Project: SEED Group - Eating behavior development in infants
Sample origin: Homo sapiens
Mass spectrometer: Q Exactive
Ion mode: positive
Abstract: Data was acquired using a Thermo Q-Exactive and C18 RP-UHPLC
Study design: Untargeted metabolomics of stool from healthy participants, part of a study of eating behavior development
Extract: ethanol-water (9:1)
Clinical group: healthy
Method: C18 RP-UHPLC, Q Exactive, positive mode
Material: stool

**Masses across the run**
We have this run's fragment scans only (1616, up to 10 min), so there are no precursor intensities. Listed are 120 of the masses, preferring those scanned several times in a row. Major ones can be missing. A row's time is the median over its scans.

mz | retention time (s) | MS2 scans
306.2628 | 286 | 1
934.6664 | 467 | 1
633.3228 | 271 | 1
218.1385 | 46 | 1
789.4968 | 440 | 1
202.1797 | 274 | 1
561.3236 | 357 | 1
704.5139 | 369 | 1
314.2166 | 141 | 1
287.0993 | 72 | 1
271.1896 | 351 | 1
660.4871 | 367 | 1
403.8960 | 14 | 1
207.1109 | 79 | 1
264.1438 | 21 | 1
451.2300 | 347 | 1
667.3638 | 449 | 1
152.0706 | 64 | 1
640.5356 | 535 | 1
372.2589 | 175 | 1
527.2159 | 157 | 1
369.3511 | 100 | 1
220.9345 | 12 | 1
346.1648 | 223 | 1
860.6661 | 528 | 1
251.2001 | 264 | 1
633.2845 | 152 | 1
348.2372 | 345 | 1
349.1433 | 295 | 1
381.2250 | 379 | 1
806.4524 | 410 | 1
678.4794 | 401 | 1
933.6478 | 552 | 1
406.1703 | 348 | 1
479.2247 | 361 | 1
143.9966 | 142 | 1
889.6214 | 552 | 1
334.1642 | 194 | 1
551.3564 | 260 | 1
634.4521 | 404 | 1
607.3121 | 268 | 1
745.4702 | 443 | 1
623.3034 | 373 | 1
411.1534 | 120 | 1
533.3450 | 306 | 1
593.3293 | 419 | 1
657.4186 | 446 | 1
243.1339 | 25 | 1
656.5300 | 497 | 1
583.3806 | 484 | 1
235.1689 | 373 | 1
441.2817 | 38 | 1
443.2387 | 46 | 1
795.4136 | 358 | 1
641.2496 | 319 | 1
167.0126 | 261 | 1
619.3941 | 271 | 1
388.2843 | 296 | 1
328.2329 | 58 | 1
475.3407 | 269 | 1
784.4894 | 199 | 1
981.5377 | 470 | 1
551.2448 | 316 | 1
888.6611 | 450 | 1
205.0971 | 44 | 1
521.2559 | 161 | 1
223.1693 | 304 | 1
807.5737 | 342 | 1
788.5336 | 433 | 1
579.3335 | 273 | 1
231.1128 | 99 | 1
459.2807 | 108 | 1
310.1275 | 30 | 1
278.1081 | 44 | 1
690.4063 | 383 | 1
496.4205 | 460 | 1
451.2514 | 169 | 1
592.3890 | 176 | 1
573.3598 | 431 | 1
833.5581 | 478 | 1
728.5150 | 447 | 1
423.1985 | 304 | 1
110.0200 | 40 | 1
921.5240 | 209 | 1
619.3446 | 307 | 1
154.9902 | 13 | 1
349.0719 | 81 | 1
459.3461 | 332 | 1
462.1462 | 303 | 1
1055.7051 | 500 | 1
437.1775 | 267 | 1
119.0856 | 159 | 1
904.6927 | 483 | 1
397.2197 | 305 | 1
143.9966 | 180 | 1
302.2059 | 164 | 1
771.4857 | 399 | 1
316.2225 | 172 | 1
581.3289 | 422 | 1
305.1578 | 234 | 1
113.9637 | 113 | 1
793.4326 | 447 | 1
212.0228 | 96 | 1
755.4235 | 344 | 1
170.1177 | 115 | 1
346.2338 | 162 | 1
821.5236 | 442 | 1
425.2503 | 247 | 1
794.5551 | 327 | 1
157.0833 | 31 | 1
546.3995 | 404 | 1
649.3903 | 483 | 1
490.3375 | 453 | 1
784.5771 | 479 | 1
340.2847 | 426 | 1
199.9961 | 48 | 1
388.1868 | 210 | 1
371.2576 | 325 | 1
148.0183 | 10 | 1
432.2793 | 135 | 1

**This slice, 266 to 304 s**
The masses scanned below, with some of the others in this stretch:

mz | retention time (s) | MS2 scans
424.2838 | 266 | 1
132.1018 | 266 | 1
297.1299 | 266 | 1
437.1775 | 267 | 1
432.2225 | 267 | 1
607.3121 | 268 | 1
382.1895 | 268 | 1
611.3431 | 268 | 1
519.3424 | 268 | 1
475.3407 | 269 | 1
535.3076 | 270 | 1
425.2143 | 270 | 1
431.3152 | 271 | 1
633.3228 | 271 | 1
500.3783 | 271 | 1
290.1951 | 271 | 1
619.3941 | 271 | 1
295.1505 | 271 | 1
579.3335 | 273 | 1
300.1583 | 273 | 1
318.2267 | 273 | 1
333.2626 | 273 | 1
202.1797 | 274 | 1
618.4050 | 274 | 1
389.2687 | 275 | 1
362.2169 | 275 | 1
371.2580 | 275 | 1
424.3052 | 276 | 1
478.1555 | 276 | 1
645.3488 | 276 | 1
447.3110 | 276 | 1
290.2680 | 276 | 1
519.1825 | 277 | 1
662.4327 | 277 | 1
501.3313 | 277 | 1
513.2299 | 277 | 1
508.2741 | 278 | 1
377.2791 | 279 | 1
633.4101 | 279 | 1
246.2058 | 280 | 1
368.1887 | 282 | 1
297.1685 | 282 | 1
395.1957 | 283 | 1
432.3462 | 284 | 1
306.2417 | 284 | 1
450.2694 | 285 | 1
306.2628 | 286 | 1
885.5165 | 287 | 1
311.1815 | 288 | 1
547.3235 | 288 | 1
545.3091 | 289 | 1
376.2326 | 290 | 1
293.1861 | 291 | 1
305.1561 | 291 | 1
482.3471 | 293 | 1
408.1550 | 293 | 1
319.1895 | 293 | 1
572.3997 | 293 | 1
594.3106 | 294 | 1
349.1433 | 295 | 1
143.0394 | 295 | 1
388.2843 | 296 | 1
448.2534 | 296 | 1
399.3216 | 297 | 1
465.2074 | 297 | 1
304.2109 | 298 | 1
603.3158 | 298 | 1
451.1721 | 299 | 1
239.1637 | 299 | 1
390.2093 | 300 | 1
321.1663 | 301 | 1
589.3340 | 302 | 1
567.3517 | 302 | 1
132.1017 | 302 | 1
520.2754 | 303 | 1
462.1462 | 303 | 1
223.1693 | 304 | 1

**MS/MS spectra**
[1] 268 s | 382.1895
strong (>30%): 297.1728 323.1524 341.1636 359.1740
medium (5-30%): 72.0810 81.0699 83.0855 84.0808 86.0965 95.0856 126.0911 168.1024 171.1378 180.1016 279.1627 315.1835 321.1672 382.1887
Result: By mass alone: 168.1024 C9H14NO2+, 95.0856 C7H11+, 86.0965 C5H12N+, 84.0808 C5H10N+, 83.0855 C6H11+, 81.0699 C6H9+, 72.0810 C4H10N+. No confident formula. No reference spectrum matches.

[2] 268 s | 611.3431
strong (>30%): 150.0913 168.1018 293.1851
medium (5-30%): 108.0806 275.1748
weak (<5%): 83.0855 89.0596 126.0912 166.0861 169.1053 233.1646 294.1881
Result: Best ion formula, uncertain: C33H47N4O7+. Likely class: Tetrapyrroles and derivatives.
Peak formulas, by exact mass:
m/z 293.1851 C16H25N2O3+
m/z 275.1748 C16H23N2O2+
m/z 168.1018 C9H14NO2+
m/z 150.0913 C9H12NO+
m/z 126.0912 C7H12NO+
m/z 108.0806 C7H10N+

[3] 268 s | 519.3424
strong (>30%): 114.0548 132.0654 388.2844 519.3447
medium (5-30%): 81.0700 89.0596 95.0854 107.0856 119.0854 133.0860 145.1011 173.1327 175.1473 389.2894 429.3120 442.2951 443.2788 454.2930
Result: Best ion formula, uncertain: C29H47N2O6+. A better scan would help confirm this.
Peak formulas, by exact mass:
m/z 519.3447 C29H47N2O6+ (precursor)
m/z 454.2930 C28H40NO4+
m/z 443.2788 C27H39O5+ (C2H8N2O lost)
m/z 442.2951 C27H40NO4+ (C2H7NO2 lost)
m/z 429.3120 C26H41N2O3+ (C3H6O3 lost)
m/z 388.2844 C24H38NO3+
m/z 175.1473 C13H19+
m/z 173.1327 C13H17+
m/z 145.1011 C11H13+
m/z 132.0654 C5H10NO3+
m/z 119.0854 C9H11+
m/z 114.0548 C5H8NO2+
m/z 107.0856 C8H11+
m/z 95.0854 C7H11+
m/z 81.0700 C6H9+

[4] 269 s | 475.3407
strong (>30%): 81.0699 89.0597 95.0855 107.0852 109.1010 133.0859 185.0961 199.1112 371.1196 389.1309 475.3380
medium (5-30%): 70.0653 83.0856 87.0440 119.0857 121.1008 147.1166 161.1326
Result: By mass alone: 161.1326 C12H17+, 147.1166 C11H15+, 119.0857 C9H11+, 109.1010 C8H13+, 107.0852 C8H11+, 95.0855 C7H11+, 89.0597 C4H9O2+, 87.0440 C4H7O2+, 83.0856 C6H11+, 81.0699 C6H9+, 70.0653 C4H8N+. Commonly read as 89.0597 (polyethylene glycol unit), 70.0653 (proline immonium), though other structures fit. No confident formula. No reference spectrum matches.

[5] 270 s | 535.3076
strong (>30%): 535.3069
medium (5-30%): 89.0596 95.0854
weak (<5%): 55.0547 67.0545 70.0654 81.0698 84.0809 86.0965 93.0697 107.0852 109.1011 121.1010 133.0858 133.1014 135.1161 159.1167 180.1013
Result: By mass alone: 159.1167 C12H15+, 135.1161 C10H15+, 109.1011 C8H13+, 107.0852 C8H11+, 95.0854 C7H11+, 93.0697 C7H9+, 89.0596 C4H9O2+, 86.0965 C5H12N+, 84.0809 C5H10N+, 81.0698 C6H9+, 70.0654 C4H8N+, 67.0545 C5H7+, 55.0547 C4H7+. Commonly read as 89.0596 (polyethylene glycol unit), 86.0965 (leucine or isoleucine immonium), 84.0809 (lysine or pipecolate immonium), though other structures fit. No confident formula. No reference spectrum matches.

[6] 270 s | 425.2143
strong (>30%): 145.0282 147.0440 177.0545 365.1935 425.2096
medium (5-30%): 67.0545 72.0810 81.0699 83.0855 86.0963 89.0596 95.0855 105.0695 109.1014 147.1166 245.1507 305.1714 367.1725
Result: Precursor loses C2H4O2 to 365.1935, C6H12O6 to 245.1507. By mass alone: 147.1166 C11H15+, 109.1014 C8H13+, 105.0695 C8H9+, 95.0855 C7H11+, 89.0596 C4H9O2+, 86.0963 C5H12N+, 83.0855 C6H11+, 81.0699 C6H9+, 72.0810 C4H10N+, 67.0545 C5H7+. Commonly read as 86.0963 (leucine or isoleucine immonium), though other structures fit. No confident formula. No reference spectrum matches.

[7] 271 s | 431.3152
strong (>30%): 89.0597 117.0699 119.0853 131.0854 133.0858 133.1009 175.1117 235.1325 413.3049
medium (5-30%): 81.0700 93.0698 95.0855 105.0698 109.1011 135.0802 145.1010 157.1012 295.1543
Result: Precursor loses H2O to 413.3049. By mass alone: 157.1012 C12H13+, 145.1010 C11H13+, 131.0854 C10H11+, 119.0853 C9H11+, 117.0699 C9H9+, 109.1011 C8H13+, 105.0698 C8H9+, 95.0855 C7H11+, 93.0698 C7H9+, 89.0597 C4H9O2+, 81.0700 C6H9+. Commonly read as 89.0597 (polyethylene glycol unit), though other structures fit. No confident formula. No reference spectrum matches.

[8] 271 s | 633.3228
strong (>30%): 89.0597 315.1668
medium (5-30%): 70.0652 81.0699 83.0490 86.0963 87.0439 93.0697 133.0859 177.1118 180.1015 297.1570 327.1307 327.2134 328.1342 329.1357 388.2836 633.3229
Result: Best ion formula, uncertain: C33H46N4NaO7+. This ion alone may not settle the call.
Peak formulas, by exact mass:
m/z 633.3229 C33H46N4NaO7+ (precursor)
m/z 328.1342 C22H18NO2+
m/z 180.1015 C10H14NO2+
m/z 93.0697 C7H9+
m/z 87.0439 C4H7O2+
m/z 86.0963 C5H12N+
m/z 83.0490 C5H7O+
m/z 81.0699 C6H9+
m/z 70.0652 C4H8N+

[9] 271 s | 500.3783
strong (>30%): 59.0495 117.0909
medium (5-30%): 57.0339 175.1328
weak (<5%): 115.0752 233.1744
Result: Likely PPG (8), CC(O)COC(C)COC(C)COC(C)COC(C)COC(C)COC(C)COC(C)CO (C24H50O9, [M+NH4]+). Likely class: Organooxygen compounds.
Structure candidates for C24H50O9 [M+NH4]+, most likely first:
PPG (8), CC(O)COC(C)COC(C)COC(C)COC(C)COC(C)COC(C)COC(C)CO (72%)
CC(O)COC(C)COC(C)COC(C)COCC(C)OCC(C)OCC(C)OCC(C)O (6%)
not listed (22%)
Peak formulas, by exact mass:
m/z 233.1744 C12H25O4+
m/z 175.1328 C9H19O3+
m/z 117.0909 C6H13O2+
m/z 59.0495 C3H7O+
m/z 57.0339 C3H5O+

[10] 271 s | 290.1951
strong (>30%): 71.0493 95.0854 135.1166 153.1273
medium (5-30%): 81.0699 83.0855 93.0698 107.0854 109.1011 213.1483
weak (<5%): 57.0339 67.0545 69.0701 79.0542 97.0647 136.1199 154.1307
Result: C14H28NO5+; most likely C14H24O5 as [M+NH4]+. No structure assigned.
Peak formulas, by exact mass:
m/z 213.1483 C12H21O3+ (C2H7NO2 lost)
m/z 153.1273 C10H17O+
m/z 135.1166 C10H15+
m/z 109.1011 C8H13+
m/z 107.0854 C8H11+
m/z 97.0647 C6H9O+
m/z 95.0854 C7H11+
m/z 93.0698 C7H9+
m/z 83.0855 C6H11+
m/z 81.0699 C6H9+
m/z 71.0493 C4H7O+
m/z 67.0545 C5H7+

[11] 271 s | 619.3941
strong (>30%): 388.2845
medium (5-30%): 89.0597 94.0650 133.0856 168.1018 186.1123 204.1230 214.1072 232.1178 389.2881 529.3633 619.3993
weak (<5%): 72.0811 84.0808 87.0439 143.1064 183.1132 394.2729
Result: By mass alone: 94.0650 C6H8N+, 89.0597 C4H9O2+. Formula candidates: C34H55N2O8+, score 0.26. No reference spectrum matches.

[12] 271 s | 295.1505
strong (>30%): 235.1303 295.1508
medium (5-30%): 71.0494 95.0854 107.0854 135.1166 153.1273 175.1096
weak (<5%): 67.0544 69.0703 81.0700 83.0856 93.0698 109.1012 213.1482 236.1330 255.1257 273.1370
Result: Comes out with scan 10, and the two masses fit one molecule, C14H24O5, as [M+NH4]+ there and [M+Na]+ here. So this ion is probably C14H24NaO5+.
Peak formulas, by exact mass:
m/z 295.1508 C14H24NaO5+ (precursor)
m/z 235.1303 C12H20NaO3+ (C2H4O2 lost)
m/z 213.1482 C12H21O3+ (C2H3NaO2 lost)
m/z 175.1096 C10H16NaO+
m/z 153.1273 C10H17O+
m/z 135.1166 C10H15+
m/z 109.1012 C8H13+
m/z 107.0854 C8H11+
m/z 95.0854 C7H11+
m/z 93.0698 C7H9+
m/z 83.0856 C6H11+
m/z 81.0700 C6H9+
m/z 71.0494 C4H7O+

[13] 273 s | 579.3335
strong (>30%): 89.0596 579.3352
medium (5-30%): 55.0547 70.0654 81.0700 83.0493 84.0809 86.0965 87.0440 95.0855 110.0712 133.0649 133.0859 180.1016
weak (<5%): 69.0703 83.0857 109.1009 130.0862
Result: By mass alone: 130.0862 C6H12NO2+, 110.0712 C5H8N3+, 109.1009 C8H13+, 95.0855 C7H11+, 89.0596 C4H9O2+, 87.0440 C4H7O2+, 86.0965 C5H12N+, 84.0809 C5H10N+, 83.0857 C6H11+, 83.0493 C5H7O+, 81.0700 C6H9+, 70.0654 C4H8N+, 69.0703 C5H9+, 55.0547 C4H7+. Commonly read as 110.0712 (histidine immonium), 89.0596 (polyethylene glycol unit), 86.0965 (leucine or isoleucine immonium), though other structures fit. No confident formula. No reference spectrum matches.

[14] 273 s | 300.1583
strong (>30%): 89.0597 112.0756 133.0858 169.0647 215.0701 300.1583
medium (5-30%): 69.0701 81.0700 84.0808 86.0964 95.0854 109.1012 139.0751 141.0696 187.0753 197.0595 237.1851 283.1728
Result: C18H22NO3+; most likely C18H21NO3 as [M+H]+. No structure assigned.
Structure candidates for C18H21NO3 [M+H]+, most likely first:
O=C(C=CC=CC=Cc1ccc(O)c(O)c1)N1CCCCC1 (49%)
not listed (51%)
Peak formulas, by exact mass:
m/z 300.1583 C18H22NO3+ (precursor)
m/z 215.0701 C13H11O3+ (C5H11N lost)
m/z 197.0595 C13H9O2+
m/z 187.0753 C12H11O2+
m/z 169.0647 C12H9O+
m/z 141.0696 C11H9+
m/z 139.0751 C8H11O2+
m/z 112.0756 C6H10NO+
m/z 109.1012 C8H13+
m/z 95.0854 C7H11+
m/z 86.0964 C5H12N+
m/z 84.0808 C5H10N+
m/z 81.0700 C6H9+
m/z 69.0701 C5H9+

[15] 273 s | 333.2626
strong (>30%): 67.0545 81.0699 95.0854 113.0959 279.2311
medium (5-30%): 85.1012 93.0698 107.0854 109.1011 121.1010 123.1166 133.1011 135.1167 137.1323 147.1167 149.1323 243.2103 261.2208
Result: C18H37O5+; most likely C18H36O5 as [M+H]+. No structure assigned. Likely class: Fatty Acyls.
Structure candidates for C18H36O5 [M+H]+, most likely first:
CCCCCC(O)C(O)CC(O)CCCCCCCCC(=O)O (in silico) (5%)
9,10,13-trihydroxystearic acid, CCCCCC(O)CCC(O)C(O)CCCCCCCC(=O)O (4%)
9,12,13-trihydroxyoctadecanoic acid, CCCCCC(O)C(O)CCC(O)CCCCCCCC(=O)O (in silico) (3%)
not listed (88%)
Peak formulas, by exact mass:
m/z 279.2311 C18H31O2+ (3 H2O lost)
m/z 261.2208 C18H29O+
m/z 243.2103 C18H27+
m/z 149.1323 C11H17+
m/z 147.1167 C11H15+
m/z 137.1323 C10H17+
m/z 135.1167 C10H15+
m/z 123.1166 C9H15+
m/z 113.0959 C7H13O+
m/z 109.1011 C8H13+
m/z 107.0854 C8H11+
m/z 95.0854 C7H11+
m/z 93.0698 C7H9+
m/z 85.1012 C6H13+
m/z 81.0699 C6H9+
m/z 67.0545 C5H7+

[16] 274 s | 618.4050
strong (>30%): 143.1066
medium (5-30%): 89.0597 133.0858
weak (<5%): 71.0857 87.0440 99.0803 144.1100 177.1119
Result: Likely CCCCCC(=O)OCCOCCOCCOCCOCCOCCOCCOCCOCCOCCOCCO (C28H56O13, [M+NH4]+).
Structure candidates for C28H56O13 [M+NH4]+, most likely first:
CCCCCC(=O)OCCOCCOCCOCCOCCOCCOCCOCCOCCOCCOCCO (72%)
CCC(C)(C)C(=O)OCCOCCOCCOCCOCCOCCOCCOCCOCCOCCOCCO (3%)
not listed (25%)
Peak formulas, by exact mass:
m/z 143.1066 C8H15O2+ (*CCOC(=O)CCCCC)
m/z 89.0597 C4H9O2+ (*CCOCCO)

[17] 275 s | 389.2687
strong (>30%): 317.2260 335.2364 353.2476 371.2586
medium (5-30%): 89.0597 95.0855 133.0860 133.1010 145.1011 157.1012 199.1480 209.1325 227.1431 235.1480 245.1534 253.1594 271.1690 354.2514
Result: Likely 7-Ketodeoxycholic acid, CC(CCC(=O)O)C1CCC2C3C(=O)CC4CC(O)CCC4(C)C3CC(O)C12C (C24H38O5, [M+H-H2O]+). Likely class: Steroids and steroid derivatives.
Structure candidates, most likely first:
7-Ketodeoxycholic acid, CC(CCC(=O)O)C1CCC2C3C(=O)CC4CC(O)CCC4(C)C3CC(O)C12C as [M+H-H2O]+ (75%)
9(11),(5beta)-Cholenic acid-3alpha-ol-12-one, CC(CCC(=O)O)C1CCC2C3CCC4CC(O)CCC4(C)C3=CC(=O)C12C as [M+H]+ (4%)
not listed (21%)
Peak formulas, by exact mass:
m/z 371.2586 C24H35O3+ (H2O lost)
m/z 353.2476 C24H33O2+ (2 H2O lost)
m/z 335.2364 C24H31O+ (3 H2O lost)
m/z 317.2260 C24H29+
m/z 271.1690 C18H23O2+
m/z 245.1534 C16H21O2+
m/z 227.1431 C16H19O+
m/z 209.1325 C16H17+
m/z 199.1480 C15H19+
m/z 157.1012 C12H13+
m/z 145.1011 C11H13+
m/z 95.0855 C7H11+

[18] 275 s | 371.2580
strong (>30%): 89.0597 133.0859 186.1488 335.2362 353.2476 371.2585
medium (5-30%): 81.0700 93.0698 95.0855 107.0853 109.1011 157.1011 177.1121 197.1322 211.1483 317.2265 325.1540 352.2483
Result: Elutes with scan 17, and the two masses fit one molecule, C24H38O5, as [M+H-H2O]+ there and [M+H-2H2O]+ here. The ion is then C24H35O3+.
Peak formulas, by exact mass:
m/z 371.2585 C24H35O3+ (precursor)
m/z 353.2476 C24H33O2+ (H2O lost)
m/z 335.2362 C24H31O+ (2 H2O lost)
m/z 317.2265 C24H29+ (3 H2O lost)
m/z 211.1483 C16H19+
m/z 197.1322 C15H17+
m/z 157.1011 C12H13+
m/z 109.1011 C8H13+
m/z 107.0853 C8H11+
m/z 95.0855 C7H11+
m/z 93.0698 C7H9+
m/z 81.0700 C6H9+

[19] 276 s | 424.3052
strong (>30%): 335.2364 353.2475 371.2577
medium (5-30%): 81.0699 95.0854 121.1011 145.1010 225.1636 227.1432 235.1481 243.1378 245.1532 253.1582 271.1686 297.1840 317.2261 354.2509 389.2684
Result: Elutes with scan 17, and together they fit one molecule, C24H38O5, as [M+H-H2O]+ there and [M+NH4]+ here. Tentatively 7-Ketodeoxycholic acid, CC(CCC(=O)O)C1CCC2C3C(=O)CC4CC(O)CCC4(C)C3CC(O)C12C (C24H38O5, [M+NH4]+). Likely class: Steroids and steroid derivatives.
Structure candidates for C24H38O5 [M+NH4]+, most likely first:
7-Ketodeoxycholic acid, CC(CCC(=O)O)C1CCC2C3C(=O)CC4CC(O)CCC4(C)C3CC(O)C12C (66%)
not listed (34%)
Peak formulas, by exact mass:
m/z 389.2684 C24H37O4+ (H2O + NH3 lost)
m/z 371.2577 C24H35O3+ (2 H2O + NH3 lost)
m/z 353.2475 C24H33O2+
m/z 335.2364 C24H31O+
m/z 227.1432 C16H19O+
m/z 225.1636 C17H21+
m/z 145.1010 C11H13+
m/z 95.0854 C7H11+
m/z 81.0699 C6H9+

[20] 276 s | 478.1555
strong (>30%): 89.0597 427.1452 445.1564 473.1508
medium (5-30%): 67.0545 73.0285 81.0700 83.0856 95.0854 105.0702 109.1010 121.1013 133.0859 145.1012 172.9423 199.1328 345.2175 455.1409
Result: By mass alone: 145.1012 C11H13+, 109.1010 C8H13+, 105.0702 C8H9+, 95.0854 C7H11+, 89.0597 C4H9O2+, 83.0856 C6H11+, 81.0700 C6H9+, 73.0285 C3H5O2+, 67.0545 C5H7+. Commonly read as 89.0597 (polyethylene glycol unit), though other structures fit. No confident formula. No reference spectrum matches.

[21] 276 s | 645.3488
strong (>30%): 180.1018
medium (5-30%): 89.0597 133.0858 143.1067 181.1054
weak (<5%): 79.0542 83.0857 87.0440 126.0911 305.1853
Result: By mass alone: 143.1067 C8H15O2+, 89.0597 C4H9O2+. No confident formula. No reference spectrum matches.

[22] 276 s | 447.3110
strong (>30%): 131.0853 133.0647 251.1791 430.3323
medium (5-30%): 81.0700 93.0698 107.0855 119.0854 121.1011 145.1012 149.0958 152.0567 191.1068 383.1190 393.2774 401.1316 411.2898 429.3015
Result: Precursor loses H2O to 429.3015, 2 H2O to 411.2898. By mass alone: 145.1012 C11H13+, 131.0853 C10H11+, 119.0854 C9H11+, 107.0855 C8H11+, 93.0698 C7H9+, 81.0700 C6H9+. No confident formula. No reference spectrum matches.

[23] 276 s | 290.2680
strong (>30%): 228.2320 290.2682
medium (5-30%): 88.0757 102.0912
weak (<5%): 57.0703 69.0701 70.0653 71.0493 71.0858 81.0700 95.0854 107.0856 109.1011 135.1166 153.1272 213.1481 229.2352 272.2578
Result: Likely 2-[decyl-[2-(2-hydroxyethoxy)ethyl]amino]ethanol, CCCCCCCCCCN(CCO)CCOCCO or a close isomer (C16H35NO3, [M+H]+). Likely class: Organonitrogen compounds.
Peak formulas, by exact mass:
m/z 290.2682 C16H36NO3+ (precursor)
m/z 272.2578 C16H34NO2+ (H2O lost)
m/z 228.2320 C14H30NO+ (C2H6O2 lost)
m/z 153.1272 C10H17O+
m/z 135.1166 C10H15+
m/z 102.0912 C5H12NO+
m/z 95.0854 C7H11+
m/z 88.0757 C4H10NO+
m/z 70.0653 C4H8N+
m/z 57.0703 C4H9+

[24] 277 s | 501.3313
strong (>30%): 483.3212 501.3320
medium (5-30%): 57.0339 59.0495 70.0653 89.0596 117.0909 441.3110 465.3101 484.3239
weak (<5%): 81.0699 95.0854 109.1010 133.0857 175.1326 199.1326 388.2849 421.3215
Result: Ion formula C29H45N2O5+; adduct and structure open.
Peak formulas, by exact mass:
m/z 501.3320 C29H45N2O5+ (precursor)
m/z 483.3212 C29H43N2O4+ (H2O lost)
m/z 465.3101 C29H41N2O3+ (2 H2O lost)
m/z 441.3110 C27H41N2O3+ (C2H4O2 lost)
m/z 421.3215 C28H41N2O+ (CH4O4 lost)
m/z 388.2849 C24H38NO3+
m/z 117.0909 C6H13O2+
m/z 109.1010 C8H13+
m/z 95.0854 C7H11+
m/z 81.0699 C6H9+
m/z 70.0653 C4H8N+
m/z 59.0495 C3H7O+
m/z 57.0339 C3H5O+

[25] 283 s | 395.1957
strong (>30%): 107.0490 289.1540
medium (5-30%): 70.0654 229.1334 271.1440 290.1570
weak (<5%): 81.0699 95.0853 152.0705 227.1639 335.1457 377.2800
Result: C23H27N2O4+; most likely C23H26N2O4 as [M+H]+. No structure assigned.
Peak formulas, by exact mass:
m/z 289.1540 C16H21N2O3+
m/z 271.1440 C16H19N2O2+
m/z 229.1334 C14H17N2O+
m/z 152.0705 C8H10NO2+
m/z 107.0490 C7H7O+
m/z 70.0654 C4H8N+

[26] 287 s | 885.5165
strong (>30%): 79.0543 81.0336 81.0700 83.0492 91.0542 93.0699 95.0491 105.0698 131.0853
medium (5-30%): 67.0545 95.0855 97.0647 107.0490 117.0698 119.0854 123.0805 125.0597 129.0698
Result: By mass alone: 131.0853 C10H11+, 129.0698 C10H9+, 125.0597 C7H9O2+, 123.0805 C8H11O+, 119.0854 C9H11+, 117.0698 C9H9+, 105.0698 C8H9+, 95.0855 C7H11+, 93.0699 C7H9+, 91.0542 C7H7+, 83.0492 C5H7O+, 81.0700 C6H9+, 81.0336 C5H5O+, 79.0543 C6H7+, 67.0545 C5H7+. Commonly read as 91.0542 (benzyl or tropylium), though other structures fit. No confident formula. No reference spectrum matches. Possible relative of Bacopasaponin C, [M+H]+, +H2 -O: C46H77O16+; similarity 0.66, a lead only.

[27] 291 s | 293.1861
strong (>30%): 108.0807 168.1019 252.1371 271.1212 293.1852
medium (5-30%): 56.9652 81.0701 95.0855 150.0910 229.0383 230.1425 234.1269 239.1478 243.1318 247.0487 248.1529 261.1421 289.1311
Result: Best ion formula, uncertain: C16H25N2O3+.

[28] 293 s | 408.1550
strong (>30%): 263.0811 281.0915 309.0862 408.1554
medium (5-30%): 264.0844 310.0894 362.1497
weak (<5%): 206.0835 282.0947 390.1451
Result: C22H22N3O5+; most likely C22H21N3O5 as [M+H]+. No structure assigned.
Structure candidates for C22H21N3O5 [M+H]+, most likely first:
CC(C)C(NC(=O)c1cc2c([nH]c3ccccc32)c(-c2ccc(CO)o2)n1)C(=O)O (in silico) (23%)
not listed (77%)
Peak formulas, by exact mass:
m/z 408.1554 C22H22N3O5+ (precursor)
m/z 390.1451 C22H20N3O4+ (H2O lost)
m/z 362.1497 C21H20N3O3+ (CH2O2 lost)
m/z 309.0862 C17H13N2O4+ (C5H9NO lost)
m/z 281.0915 C16H13N2O3+
m/z 263.0811 C16H11N2O2+

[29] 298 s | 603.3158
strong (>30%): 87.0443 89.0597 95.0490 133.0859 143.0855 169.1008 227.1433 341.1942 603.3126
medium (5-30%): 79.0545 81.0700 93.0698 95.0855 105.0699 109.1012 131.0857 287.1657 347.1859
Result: By mass alone: 169.1008 C13H13+, 143.0855 C11H11+, 131.0857 C10H11+, 109.1012 C8H13+, 105.0699 C8H9+, 95.0855 C7H11+, 93.0698 C7H9+, 89.0597 C4H9O2+, 87.0443 C4H7O2+, 81.0700 C6H9+, 79.0545 C6H7+. Commonly read as 89.0597 (polyethylene glycol unit), though other structures fit. No confident formula. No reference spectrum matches.

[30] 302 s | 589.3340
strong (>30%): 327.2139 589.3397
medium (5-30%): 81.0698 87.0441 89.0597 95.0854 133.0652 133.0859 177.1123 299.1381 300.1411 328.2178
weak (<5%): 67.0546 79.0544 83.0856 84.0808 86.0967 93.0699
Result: By mass alone: 95.0854 C7H11+, 89.0597 C4H9O2+, 87.0441 C4H7O2+, 81.0698 C6H9+. Commonly read as 89.0597 (polyethylene glycol unit), though other structures fit. No confident formula. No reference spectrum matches.

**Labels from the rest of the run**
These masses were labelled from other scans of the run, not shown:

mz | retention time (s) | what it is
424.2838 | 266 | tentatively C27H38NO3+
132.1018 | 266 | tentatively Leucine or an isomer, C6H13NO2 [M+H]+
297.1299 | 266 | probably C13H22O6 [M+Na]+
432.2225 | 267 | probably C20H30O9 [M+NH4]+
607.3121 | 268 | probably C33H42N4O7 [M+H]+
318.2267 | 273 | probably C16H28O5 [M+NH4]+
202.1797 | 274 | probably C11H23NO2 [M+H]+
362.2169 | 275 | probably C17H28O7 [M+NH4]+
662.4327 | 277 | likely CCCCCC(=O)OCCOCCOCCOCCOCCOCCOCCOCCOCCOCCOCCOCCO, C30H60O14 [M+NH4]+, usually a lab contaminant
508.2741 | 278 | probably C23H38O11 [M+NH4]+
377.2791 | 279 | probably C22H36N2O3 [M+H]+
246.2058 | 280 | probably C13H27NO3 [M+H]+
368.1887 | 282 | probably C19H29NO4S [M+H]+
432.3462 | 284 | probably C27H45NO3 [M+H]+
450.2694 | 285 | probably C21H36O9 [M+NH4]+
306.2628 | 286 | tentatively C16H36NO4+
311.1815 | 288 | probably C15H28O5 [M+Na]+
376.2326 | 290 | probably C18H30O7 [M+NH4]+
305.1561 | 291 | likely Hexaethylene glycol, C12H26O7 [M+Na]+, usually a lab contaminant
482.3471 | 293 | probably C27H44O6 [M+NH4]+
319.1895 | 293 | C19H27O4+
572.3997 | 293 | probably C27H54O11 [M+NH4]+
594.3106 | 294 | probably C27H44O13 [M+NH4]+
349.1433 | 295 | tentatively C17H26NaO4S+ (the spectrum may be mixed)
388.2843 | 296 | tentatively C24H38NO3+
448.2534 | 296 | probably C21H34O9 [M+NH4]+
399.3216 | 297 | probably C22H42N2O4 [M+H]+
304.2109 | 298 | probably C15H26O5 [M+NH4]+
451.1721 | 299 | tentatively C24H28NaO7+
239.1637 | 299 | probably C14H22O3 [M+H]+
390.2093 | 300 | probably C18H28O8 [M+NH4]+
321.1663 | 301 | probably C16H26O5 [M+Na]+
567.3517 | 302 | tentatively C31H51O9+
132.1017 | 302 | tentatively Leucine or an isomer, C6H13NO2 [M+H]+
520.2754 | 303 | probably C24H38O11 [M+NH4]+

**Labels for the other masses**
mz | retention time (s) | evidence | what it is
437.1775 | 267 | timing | probably [M+Na]+ of the molecule that gives 432.2225 (C20H30O9)
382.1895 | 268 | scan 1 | unassigned
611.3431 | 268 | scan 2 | tentatively C33H47N4O7+
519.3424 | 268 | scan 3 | tentatively C29H47N2O6+
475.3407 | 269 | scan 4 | unassigned
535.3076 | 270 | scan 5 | unassigned
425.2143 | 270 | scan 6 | unassigned
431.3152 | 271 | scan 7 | unassigned
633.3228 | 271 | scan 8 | tentatively C33H46N4NaO7+
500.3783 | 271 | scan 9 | likely PPG (8), C24H50O9 [M+NH4]+, usually a lab contaminant
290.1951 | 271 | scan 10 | probably C14H24O5 [M+NH4]+
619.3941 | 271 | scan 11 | unassigned
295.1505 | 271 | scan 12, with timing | probably [M+Na]+ of the molecule that gives 290.1951 (C14H24O5)
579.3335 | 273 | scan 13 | unassigned
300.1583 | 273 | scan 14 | probably C18H21NO3 [M+H]+
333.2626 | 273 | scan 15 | probably C18H36O5 [M+H]+
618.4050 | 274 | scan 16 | likely CCCCCC(=O)OCCOCCOCCOCCOCCOCCOCCOCCOCCOCCOCCO, C28H56O13 [M+NH4]+, usually a lab contaminant
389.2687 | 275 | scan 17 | likely 7-Ketodeoxycholic acid, C24H38O5 [M+H-H2O]+
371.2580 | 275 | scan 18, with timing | probably [M+H-2H2O]+ of the molecule that gives 389.2687 (likely 7-Ketodeoxycholic acid)
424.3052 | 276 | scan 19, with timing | probably [M+NH4]+ of the molecule that gives 389.2687 (likely 7-Ketodeoxycholic acid)
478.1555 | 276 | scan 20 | unassigned
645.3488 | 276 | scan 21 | unassigned
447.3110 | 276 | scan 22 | unassigned
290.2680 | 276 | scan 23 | likely 2-[decyl-[2-(2-hydroxyethoxy)ethyl]amino]ethanol or an isomer, C16H35NO3 [M+H]+, usually a lab contaminant
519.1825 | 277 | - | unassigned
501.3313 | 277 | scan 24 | C29H45N2O5+
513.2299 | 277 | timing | probably [M+Na]+ of the molecule that gives 508.2741 (C23H38O11)
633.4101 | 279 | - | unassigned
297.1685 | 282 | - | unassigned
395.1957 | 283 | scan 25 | probably C23H26N2O4 [M+H]+
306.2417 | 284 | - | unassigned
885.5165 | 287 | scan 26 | unassigned
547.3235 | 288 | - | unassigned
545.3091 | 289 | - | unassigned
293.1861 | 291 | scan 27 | tentatively C16H25N2O3+
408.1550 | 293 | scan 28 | probably C22H21N3O5 [M+H]+
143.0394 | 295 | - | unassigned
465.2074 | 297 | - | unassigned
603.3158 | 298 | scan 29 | unassigned
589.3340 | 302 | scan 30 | unassigned
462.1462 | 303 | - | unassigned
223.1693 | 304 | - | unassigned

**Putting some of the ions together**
- At 267 s, 2 masses probably come from one molecule, C20H30O9: 432.2225 [M+NH4]+ and 437.1775 [M+Na]+.
- At 271 s, 2 masses probably come from one molecule, C14H24O5: 290.1951 [M+NH4]+ and 295.1505 [M+Na]+.
- At 275 s, 3 masses probably come from one molecule, likely 7-Ketodeoxycholic acid (C24H38O5): 389.2687 [M+H-H2O]+, 424.3052 [M+NH4]+ and 371.2580 [M+H-2H2O]+.
- At 278 s, 2 masses probably come from one molecule, C23H38O11: 508.2741 [M+NH4]+ and 513.2299 [M+Na]+.